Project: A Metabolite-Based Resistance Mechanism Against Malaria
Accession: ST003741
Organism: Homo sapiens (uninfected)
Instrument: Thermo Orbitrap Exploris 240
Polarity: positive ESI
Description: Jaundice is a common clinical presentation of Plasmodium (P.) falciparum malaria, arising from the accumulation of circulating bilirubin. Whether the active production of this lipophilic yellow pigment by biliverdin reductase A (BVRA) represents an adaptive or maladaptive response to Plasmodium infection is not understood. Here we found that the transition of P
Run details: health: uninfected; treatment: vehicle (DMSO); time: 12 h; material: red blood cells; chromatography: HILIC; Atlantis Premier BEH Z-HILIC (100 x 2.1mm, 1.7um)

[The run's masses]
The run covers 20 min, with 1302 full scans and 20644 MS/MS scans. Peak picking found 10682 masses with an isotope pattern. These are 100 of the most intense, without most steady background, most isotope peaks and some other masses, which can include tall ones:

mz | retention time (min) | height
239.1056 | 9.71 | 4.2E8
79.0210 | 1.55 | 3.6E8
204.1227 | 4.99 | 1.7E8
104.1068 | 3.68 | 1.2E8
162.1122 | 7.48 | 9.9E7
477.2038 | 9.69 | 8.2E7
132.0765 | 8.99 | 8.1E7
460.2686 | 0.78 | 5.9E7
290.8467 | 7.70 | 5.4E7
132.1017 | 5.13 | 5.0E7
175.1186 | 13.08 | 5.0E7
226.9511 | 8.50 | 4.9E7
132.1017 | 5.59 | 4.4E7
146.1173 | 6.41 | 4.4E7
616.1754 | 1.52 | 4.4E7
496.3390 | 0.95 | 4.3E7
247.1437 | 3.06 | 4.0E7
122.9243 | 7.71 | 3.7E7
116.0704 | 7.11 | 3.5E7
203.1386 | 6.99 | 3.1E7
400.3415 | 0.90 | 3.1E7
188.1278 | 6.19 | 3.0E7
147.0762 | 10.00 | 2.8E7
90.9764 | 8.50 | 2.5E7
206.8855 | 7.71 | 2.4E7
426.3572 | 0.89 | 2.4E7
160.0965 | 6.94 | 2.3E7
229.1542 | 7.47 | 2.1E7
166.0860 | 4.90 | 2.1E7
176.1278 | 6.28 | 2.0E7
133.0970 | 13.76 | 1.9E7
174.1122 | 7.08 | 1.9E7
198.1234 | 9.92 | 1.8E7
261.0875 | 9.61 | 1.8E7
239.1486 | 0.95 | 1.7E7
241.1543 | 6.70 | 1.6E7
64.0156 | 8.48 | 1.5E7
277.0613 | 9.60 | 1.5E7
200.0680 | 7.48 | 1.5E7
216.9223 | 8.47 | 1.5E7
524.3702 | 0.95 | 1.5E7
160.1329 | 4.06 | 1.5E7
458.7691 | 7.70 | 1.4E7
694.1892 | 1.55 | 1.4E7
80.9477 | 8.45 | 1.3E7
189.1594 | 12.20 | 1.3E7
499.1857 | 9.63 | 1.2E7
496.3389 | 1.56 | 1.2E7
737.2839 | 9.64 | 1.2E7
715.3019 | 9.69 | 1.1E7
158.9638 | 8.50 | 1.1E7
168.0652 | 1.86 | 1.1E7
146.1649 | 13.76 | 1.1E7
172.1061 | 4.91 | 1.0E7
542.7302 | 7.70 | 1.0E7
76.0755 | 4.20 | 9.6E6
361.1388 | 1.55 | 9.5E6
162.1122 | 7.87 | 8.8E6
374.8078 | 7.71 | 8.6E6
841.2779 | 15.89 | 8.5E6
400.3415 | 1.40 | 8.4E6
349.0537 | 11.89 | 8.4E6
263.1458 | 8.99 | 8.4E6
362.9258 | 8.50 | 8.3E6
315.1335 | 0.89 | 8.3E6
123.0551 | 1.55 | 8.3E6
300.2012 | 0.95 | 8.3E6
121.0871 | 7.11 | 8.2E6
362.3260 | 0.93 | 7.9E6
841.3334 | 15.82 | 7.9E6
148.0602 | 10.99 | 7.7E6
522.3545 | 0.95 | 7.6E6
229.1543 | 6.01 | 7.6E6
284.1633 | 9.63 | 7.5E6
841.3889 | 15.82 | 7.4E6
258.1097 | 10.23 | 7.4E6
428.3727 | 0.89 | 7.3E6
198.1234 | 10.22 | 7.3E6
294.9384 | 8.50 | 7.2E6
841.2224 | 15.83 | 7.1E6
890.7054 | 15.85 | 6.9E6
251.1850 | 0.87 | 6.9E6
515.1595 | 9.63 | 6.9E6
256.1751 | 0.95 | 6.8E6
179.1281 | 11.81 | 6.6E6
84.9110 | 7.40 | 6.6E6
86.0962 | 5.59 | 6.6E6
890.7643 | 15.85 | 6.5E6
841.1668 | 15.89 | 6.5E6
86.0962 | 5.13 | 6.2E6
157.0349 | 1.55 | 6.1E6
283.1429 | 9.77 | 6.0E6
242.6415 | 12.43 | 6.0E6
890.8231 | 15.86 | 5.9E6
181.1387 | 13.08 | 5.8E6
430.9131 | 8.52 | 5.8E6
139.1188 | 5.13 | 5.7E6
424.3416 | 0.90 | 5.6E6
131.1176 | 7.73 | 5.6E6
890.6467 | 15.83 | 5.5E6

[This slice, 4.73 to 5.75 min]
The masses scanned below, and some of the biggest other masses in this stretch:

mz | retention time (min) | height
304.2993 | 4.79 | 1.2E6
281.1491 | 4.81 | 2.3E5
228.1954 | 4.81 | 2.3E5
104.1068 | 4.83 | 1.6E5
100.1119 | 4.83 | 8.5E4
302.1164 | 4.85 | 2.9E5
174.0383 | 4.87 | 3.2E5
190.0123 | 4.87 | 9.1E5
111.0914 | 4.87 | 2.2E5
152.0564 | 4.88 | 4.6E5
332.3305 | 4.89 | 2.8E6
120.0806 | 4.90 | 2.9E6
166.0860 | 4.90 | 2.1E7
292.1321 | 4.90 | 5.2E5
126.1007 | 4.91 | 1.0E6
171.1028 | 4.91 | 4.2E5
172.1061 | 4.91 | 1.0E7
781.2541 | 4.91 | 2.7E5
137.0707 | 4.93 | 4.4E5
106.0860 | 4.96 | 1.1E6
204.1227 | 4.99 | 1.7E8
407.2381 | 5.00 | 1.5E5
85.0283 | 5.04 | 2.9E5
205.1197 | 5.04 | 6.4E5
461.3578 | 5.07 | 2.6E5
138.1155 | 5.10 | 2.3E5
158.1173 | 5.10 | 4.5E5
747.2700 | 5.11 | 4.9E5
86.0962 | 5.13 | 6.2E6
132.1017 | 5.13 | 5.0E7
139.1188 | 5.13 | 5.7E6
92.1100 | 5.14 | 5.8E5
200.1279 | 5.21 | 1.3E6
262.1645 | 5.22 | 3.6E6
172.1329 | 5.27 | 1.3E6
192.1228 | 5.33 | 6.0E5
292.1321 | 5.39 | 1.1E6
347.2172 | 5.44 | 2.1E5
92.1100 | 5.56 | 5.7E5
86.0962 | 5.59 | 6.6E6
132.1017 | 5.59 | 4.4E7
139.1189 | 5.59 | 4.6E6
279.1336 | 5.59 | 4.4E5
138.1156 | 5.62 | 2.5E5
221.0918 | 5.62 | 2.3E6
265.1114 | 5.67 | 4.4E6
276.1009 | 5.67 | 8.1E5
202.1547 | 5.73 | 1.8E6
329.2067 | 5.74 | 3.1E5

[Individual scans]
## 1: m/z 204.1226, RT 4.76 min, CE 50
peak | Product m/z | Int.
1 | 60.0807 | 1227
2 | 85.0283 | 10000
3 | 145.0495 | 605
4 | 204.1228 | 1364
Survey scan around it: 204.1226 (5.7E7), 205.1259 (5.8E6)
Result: C9H17NO4, seen as [M+H]+. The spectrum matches Acetylcarnitine, CC(=O)OC(CC(=O)[O-])C[N+](C)(C)C (MSI level 2). In shorthand, CAR 2:0.
Peaks: 60.0807 C3H10N+ protonated trimethylamine | 85.0283 C4H5O2+ acylcarnitine marker | 145.0495 C6H9O4+ (C3H9N lost) | 204.1228 C9H18NO4+ precursor

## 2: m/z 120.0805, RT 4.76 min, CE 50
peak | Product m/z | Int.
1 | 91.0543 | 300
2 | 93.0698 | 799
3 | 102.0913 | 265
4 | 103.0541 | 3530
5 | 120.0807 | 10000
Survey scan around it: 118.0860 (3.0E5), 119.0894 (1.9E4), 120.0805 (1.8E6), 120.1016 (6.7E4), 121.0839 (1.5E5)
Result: Composition C8H10N+; not identified further. Possibly formed in the source. Confidence 1.00.
Peaks: 91.0543 C7H7+ (CH3N lost) | 93.0698 C7H9+ (HCN lost) | 103.0541 C8H7+ (NH3 lost) | 120.0807 C8H10N+ precursor

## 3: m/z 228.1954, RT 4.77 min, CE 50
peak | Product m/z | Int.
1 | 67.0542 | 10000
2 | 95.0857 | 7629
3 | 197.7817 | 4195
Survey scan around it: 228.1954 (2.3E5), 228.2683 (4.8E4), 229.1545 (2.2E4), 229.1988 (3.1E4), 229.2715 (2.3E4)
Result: Composition C13H26NO2+; not identified further. Confidence 0.99.
Peaks: 67.0542 C5H7+ | 95.0857 C7H11+

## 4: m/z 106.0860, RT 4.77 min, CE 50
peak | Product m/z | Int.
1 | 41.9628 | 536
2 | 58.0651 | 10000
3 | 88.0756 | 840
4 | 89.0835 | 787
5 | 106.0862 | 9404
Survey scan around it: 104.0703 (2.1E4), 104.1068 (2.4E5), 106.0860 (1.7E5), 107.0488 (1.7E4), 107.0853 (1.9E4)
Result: C4H12NO2+; most likely C4H11NO2 as [M+H]+. No structure assigned. Confidence 0.92.
Peaks: 58.0651 C3H8N+ (CH4O2 lost) | 88.0756 C4H10NO+ (H2O lost) | 106.0862 C4H12NO2+ precursor
Possible structures for C4H11NO2 [M+H]+ (probability): 2-hydroxy-N,N-dimethylethanamine oxide, C[N+](C)([O-])CCO, p=0.49 | not listed, p=0.51

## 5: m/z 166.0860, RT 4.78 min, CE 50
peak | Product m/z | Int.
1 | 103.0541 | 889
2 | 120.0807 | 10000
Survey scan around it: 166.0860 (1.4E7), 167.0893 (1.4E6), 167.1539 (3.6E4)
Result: [M+H]+ of Phenylalanine (C9H11NO2); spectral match. NC(Cc1ccccc1)C(=O)O.
Peaks: 103.0541 C8H7+ (CH5NO2 lost) | 120.0807 C8H10N+ (CH2O2 lost)

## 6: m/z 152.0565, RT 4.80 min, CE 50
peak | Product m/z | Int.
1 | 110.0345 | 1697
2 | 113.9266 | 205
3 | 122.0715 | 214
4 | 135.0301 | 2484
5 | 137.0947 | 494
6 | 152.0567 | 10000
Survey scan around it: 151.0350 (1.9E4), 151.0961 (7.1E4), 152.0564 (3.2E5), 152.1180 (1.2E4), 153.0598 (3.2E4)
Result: Composition C5H6N5O+; not identified further. Confidence 1.00.
Peaks: 110.0345 C4H4N3O+ (CH2N2 lost) | 135.0301 C5H3N4O+ (NH3 lost) | 152.0567 C5H6N5O+ precursor

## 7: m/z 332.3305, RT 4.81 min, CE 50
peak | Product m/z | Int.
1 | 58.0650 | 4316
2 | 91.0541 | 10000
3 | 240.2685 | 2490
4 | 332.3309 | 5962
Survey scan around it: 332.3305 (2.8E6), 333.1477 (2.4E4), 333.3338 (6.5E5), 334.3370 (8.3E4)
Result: [M]+ of C23H42N: Benzyl-dimethyl-tetradecylammonium, CCCCCCCCCCCCCC[N+](C)(C)Cc1ccccc1, or an isomer much like it. Confidence 0.97. Likely class: Benzene and substituted derivatives.
Peaks: 58.0650 C3H8N+ | 91.0541 C7H7+ | 240.2685 C16H34N+ (C7H8 lost) | 332.3309 C23H42N+ precursor

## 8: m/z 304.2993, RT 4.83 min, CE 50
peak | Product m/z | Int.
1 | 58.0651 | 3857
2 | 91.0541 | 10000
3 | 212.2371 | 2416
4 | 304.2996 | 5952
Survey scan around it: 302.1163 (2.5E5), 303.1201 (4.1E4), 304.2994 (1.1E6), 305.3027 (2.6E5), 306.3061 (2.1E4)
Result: Composition C21H38N+; not identified further. Confidence 1.00.
Peaks: 58.0651 C3H8N+ | 91.0541 C7H7+ | 212.2371 C14H30N+ (C7H8 lost) | 304.2996 C21H38N+ precursor

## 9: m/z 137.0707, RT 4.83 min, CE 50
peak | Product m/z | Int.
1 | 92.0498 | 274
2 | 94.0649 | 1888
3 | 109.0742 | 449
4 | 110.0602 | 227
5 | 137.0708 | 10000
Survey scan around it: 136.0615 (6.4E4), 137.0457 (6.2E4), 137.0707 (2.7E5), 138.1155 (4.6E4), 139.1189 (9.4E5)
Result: Composition C7H9N2O+; not identified further. Confidence 1.00.
Peaks: 92.0498 C6H6N+ (CH3NO lost) | 94.0649 C6H8N+ (HNCO lost) | 110.0602 C6H8NO+ (HCN lost) | 137.0708 C7H9N2O+ precursor

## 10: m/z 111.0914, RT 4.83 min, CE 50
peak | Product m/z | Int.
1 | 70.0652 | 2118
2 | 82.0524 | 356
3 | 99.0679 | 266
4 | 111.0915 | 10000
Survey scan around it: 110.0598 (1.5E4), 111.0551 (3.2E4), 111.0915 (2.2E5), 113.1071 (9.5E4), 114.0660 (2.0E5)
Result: Composition C6H11N2+; not identified further. Confidence 0.99.
Peaks: 70.0652 C4H8N+ (C2H3N lost) | 111.0915 C6H11N2+ precursor

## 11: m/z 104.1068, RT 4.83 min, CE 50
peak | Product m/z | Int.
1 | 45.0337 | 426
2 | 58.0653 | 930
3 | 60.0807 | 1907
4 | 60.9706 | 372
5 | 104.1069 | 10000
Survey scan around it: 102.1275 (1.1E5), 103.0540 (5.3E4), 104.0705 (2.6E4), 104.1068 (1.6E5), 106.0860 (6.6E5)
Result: Composition C5H14NO+; not identified further. Confidence 1.00.
Peaks: 45.0337 C2H5O+ (C3H9N lost) | 58.0653 C3H8N+ (C2H6O lost) | 60.0807 C3H10N+ (C2H4O lost) | 104.1069 C5H14NO+ precursor

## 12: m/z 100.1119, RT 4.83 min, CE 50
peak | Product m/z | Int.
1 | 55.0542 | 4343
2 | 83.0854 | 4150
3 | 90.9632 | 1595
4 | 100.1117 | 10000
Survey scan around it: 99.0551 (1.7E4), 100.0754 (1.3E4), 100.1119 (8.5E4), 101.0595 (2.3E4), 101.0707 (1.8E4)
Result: Composition C6H14N+; not identified further. Confidence 1.00.
Peaks: 55.0542 C4H7+ (C2H7N lost) | 83.0854 C6H11+ (NH3 lost) | 100.1117 C6H14N+ precursor

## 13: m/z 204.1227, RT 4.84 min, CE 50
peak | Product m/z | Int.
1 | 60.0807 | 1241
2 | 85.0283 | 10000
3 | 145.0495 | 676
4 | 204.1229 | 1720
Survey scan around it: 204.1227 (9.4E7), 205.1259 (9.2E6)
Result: Composition C9H18NO4+; not identified further. Confidence 1.00.
Peaks: 60.0807 C3H10N+ | 85.0283 C4H5O2+ | 145.0495 C6H9O4+ (C3H9N lost) | 204.1229 C9H18NO4+ precursor

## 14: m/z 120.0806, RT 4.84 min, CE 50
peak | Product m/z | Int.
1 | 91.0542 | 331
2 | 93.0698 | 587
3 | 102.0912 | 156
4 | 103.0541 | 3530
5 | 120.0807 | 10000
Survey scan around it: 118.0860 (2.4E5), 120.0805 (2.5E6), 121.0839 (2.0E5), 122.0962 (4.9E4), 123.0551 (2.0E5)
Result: Elutes with scan 5, which has this ion among its fragments, so it may be a piece formed before the scan. Without that clue: Composition C8H10N+; not identified further. Possibly formed in the source. Confidence 1.00.
Peaks: 91.0542 C7H7+ (CH3N lost) | 93.0698 C7H9+ (HCN lost) | 103.0541 C8H7+ (NH3 lost) | 120.0807 C8H10N+ precursor

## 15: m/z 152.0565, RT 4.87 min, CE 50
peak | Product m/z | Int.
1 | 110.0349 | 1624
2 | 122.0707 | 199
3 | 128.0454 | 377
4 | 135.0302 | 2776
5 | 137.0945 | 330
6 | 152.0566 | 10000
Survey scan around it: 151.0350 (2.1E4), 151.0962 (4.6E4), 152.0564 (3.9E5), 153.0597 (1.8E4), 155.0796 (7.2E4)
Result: Composition C5H6N5O+; not identified further. Confidence 1.00.
Peaks: 110.0349 C4H4N3O+ (CH2N2 lost) | 135.0302 C5H3N4O+ (NH3 lost) | 152.0566 C5H6N5O+ precursor

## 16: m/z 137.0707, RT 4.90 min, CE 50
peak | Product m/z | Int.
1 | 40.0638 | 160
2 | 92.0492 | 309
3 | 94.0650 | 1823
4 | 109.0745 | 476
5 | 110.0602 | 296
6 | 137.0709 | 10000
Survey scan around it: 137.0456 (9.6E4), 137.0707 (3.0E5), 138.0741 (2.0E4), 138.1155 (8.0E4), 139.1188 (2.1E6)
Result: Composition C7H9N2O+; not identified further. Confidence 1.00.
Peaks: 92.0492 C6H6N+ (CH3NO lost) | 94.0650 C6H8N+ (HNCO lost) | 110.0602 C6H8NO+ (HCN lost) | 137.0709 C7H9N2O+ precursor

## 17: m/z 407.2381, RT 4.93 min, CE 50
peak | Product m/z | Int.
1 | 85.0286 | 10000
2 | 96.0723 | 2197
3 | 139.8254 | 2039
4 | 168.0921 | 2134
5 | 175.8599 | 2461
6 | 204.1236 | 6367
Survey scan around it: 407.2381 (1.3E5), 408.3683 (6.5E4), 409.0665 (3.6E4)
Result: Appears at about the same time as scan 1, and the two masses fit one molecule, C9H17NO4, as [M+H]+ there and [2M+H]+ here. That would make the ion C18H35N2O8+.
Peaks: 85.0286 C4H5O2+ | 204.1236 C9H18NO4+

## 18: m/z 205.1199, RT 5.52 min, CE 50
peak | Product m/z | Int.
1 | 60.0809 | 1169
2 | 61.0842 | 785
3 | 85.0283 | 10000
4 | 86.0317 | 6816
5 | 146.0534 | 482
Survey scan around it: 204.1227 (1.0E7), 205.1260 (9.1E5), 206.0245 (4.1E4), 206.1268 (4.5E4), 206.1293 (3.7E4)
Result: Small ions: 85.0283 C4H5O2+, 60.0809 C3H10N+. The spectrum may be mixed.

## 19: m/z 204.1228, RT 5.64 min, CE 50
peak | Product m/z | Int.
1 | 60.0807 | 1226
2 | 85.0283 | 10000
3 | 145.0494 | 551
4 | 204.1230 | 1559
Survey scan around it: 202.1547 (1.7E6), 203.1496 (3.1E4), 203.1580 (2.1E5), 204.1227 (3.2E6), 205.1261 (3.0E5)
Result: [M+H]+ of Acetylcarnitine (C9H17NO4); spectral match. [O-]C(=O)CC(C[N+](C)(C)C)OC(C)=O Shorthand CAR 2:0.
Peaks: 60.0807 C3H10N+ protonated trimethylamine | 85.0283 C4H5O2+ acylcarnitine marker | 145.0494 C6H9O4+ (C3H9N lost) | 204.1230 C9H18NO4+ precursor

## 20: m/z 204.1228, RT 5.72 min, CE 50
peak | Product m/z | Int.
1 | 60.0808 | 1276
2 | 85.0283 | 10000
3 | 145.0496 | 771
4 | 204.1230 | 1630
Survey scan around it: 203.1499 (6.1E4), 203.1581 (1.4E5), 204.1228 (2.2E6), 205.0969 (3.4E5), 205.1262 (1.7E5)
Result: Composition C9H18NO4+; not identified further. Confidence 1.00.
Peaks: 60.0808 C3H10N+ | 85.0283 C4H5O2+ | 145.0496 C6H9O4+ (C3H9N lost) | 204.1230 C9H18NO4+ precursor

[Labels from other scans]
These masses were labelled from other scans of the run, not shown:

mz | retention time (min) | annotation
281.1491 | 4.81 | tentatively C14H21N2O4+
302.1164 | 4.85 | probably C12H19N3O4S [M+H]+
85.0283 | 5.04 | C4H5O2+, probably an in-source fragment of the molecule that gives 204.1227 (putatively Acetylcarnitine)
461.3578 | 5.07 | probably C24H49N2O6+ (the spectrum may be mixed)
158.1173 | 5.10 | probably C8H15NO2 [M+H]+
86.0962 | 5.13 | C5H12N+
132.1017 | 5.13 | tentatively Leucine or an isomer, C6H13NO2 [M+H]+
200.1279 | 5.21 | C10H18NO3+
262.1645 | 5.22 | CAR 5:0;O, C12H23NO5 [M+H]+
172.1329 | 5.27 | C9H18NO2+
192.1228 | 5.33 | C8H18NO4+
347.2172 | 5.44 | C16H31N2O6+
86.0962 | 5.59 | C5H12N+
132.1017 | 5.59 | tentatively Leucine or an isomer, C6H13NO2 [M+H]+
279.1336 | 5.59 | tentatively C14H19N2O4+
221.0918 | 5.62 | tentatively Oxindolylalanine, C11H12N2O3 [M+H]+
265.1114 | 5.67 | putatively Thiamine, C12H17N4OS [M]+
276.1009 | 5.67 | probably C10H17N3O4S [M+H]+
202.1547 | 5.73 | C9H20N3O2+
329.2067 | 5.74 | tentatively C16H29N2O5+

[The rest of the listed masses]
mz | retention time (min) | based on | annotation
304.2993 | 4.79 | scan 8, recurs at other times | C21H38N+ (perhaps background, or a peak's tail)
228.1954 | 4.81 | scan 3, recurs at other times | C13H26NO2+ (perhaps background, or a peak's tail)
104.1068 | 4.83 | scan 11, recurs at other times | C5H14NO+ (perhaps background, or a peak's tail)
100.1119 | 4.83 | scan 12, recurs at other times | C6H14N+ (perhaps background, or a peak's tail)
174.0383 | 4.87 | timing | probably [M+Na]+ of the molecule that gives 152.0564 (C5H5N5O)
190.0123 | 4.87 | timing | probably [M+K]+ of the molecule that gives 152.0564 (C5H5N5O)
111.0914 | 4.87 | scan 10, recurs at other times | C6H11N2+ (perhaps background, or a peak's tail)
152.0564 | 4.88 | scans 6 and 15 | C5H6N5O+, which with 174.0383 and 190.0123 fits [M+H]+ of C5H5N5O
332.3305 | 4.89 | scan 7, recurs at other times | Benzyl-dimethyl-tetradecylammonium or an isomer, C23H42N [M]+, usually a lab contaminant (perhaps background, or a peak's tail)
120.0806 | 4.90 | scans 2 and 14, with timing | C8H10N+, probably an in-source fragment of the molecule that gives 166.0860 (putatively Phenylalanine)
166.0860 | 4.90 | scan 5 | putatively Phenylalanine, C9H11NO2 [M+H]+
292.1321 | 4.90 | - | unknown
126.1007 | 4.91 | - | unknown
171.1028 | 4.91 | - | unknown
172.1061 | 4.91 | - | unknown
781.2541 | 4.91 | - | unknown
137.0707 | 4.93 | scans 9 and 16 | C7H9N2O+
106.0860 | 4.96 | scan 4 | probably C4H11NO2 [M+H]+
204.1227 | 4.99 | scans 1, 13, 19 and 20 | putatively Acetylcarnitine, C9H17NO4 [M+H]+
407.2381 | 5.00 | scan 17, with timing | probably [2M+H]+ of the molecule that gives 204.1227 (putatively Acetylcarnitine)
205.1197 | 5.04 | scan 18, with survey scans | probably an isotope peak of 204.1227
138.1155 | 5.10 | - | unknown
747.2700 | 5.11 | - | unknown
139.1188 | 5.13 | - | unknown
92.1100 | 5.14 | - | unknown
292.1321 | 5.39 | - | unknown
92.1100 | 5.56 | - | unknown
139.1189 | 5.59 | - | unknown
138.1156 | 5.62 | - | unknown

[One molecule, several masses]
- At 4.88 min, 3 masses probably come from one molecule, C5H5N5O: 152.0564 [M+H]+, 174.0383 [M+Na]+ and 190.0123 [M+K]+.
- At 4.90 min, 2 masses probably come from one molecule, putatively Phenylalanine (C9H11NO2): 166.0860 [M+H]+ and 120.0806 fragment.
- At 4.99 min, 3 masses probably come from one molecule, putatively Acetylcarnitine (C9H17NO4): 204.1227 [M+H]+, 407.2381 [2M+H]+ and 85.0283 fragment.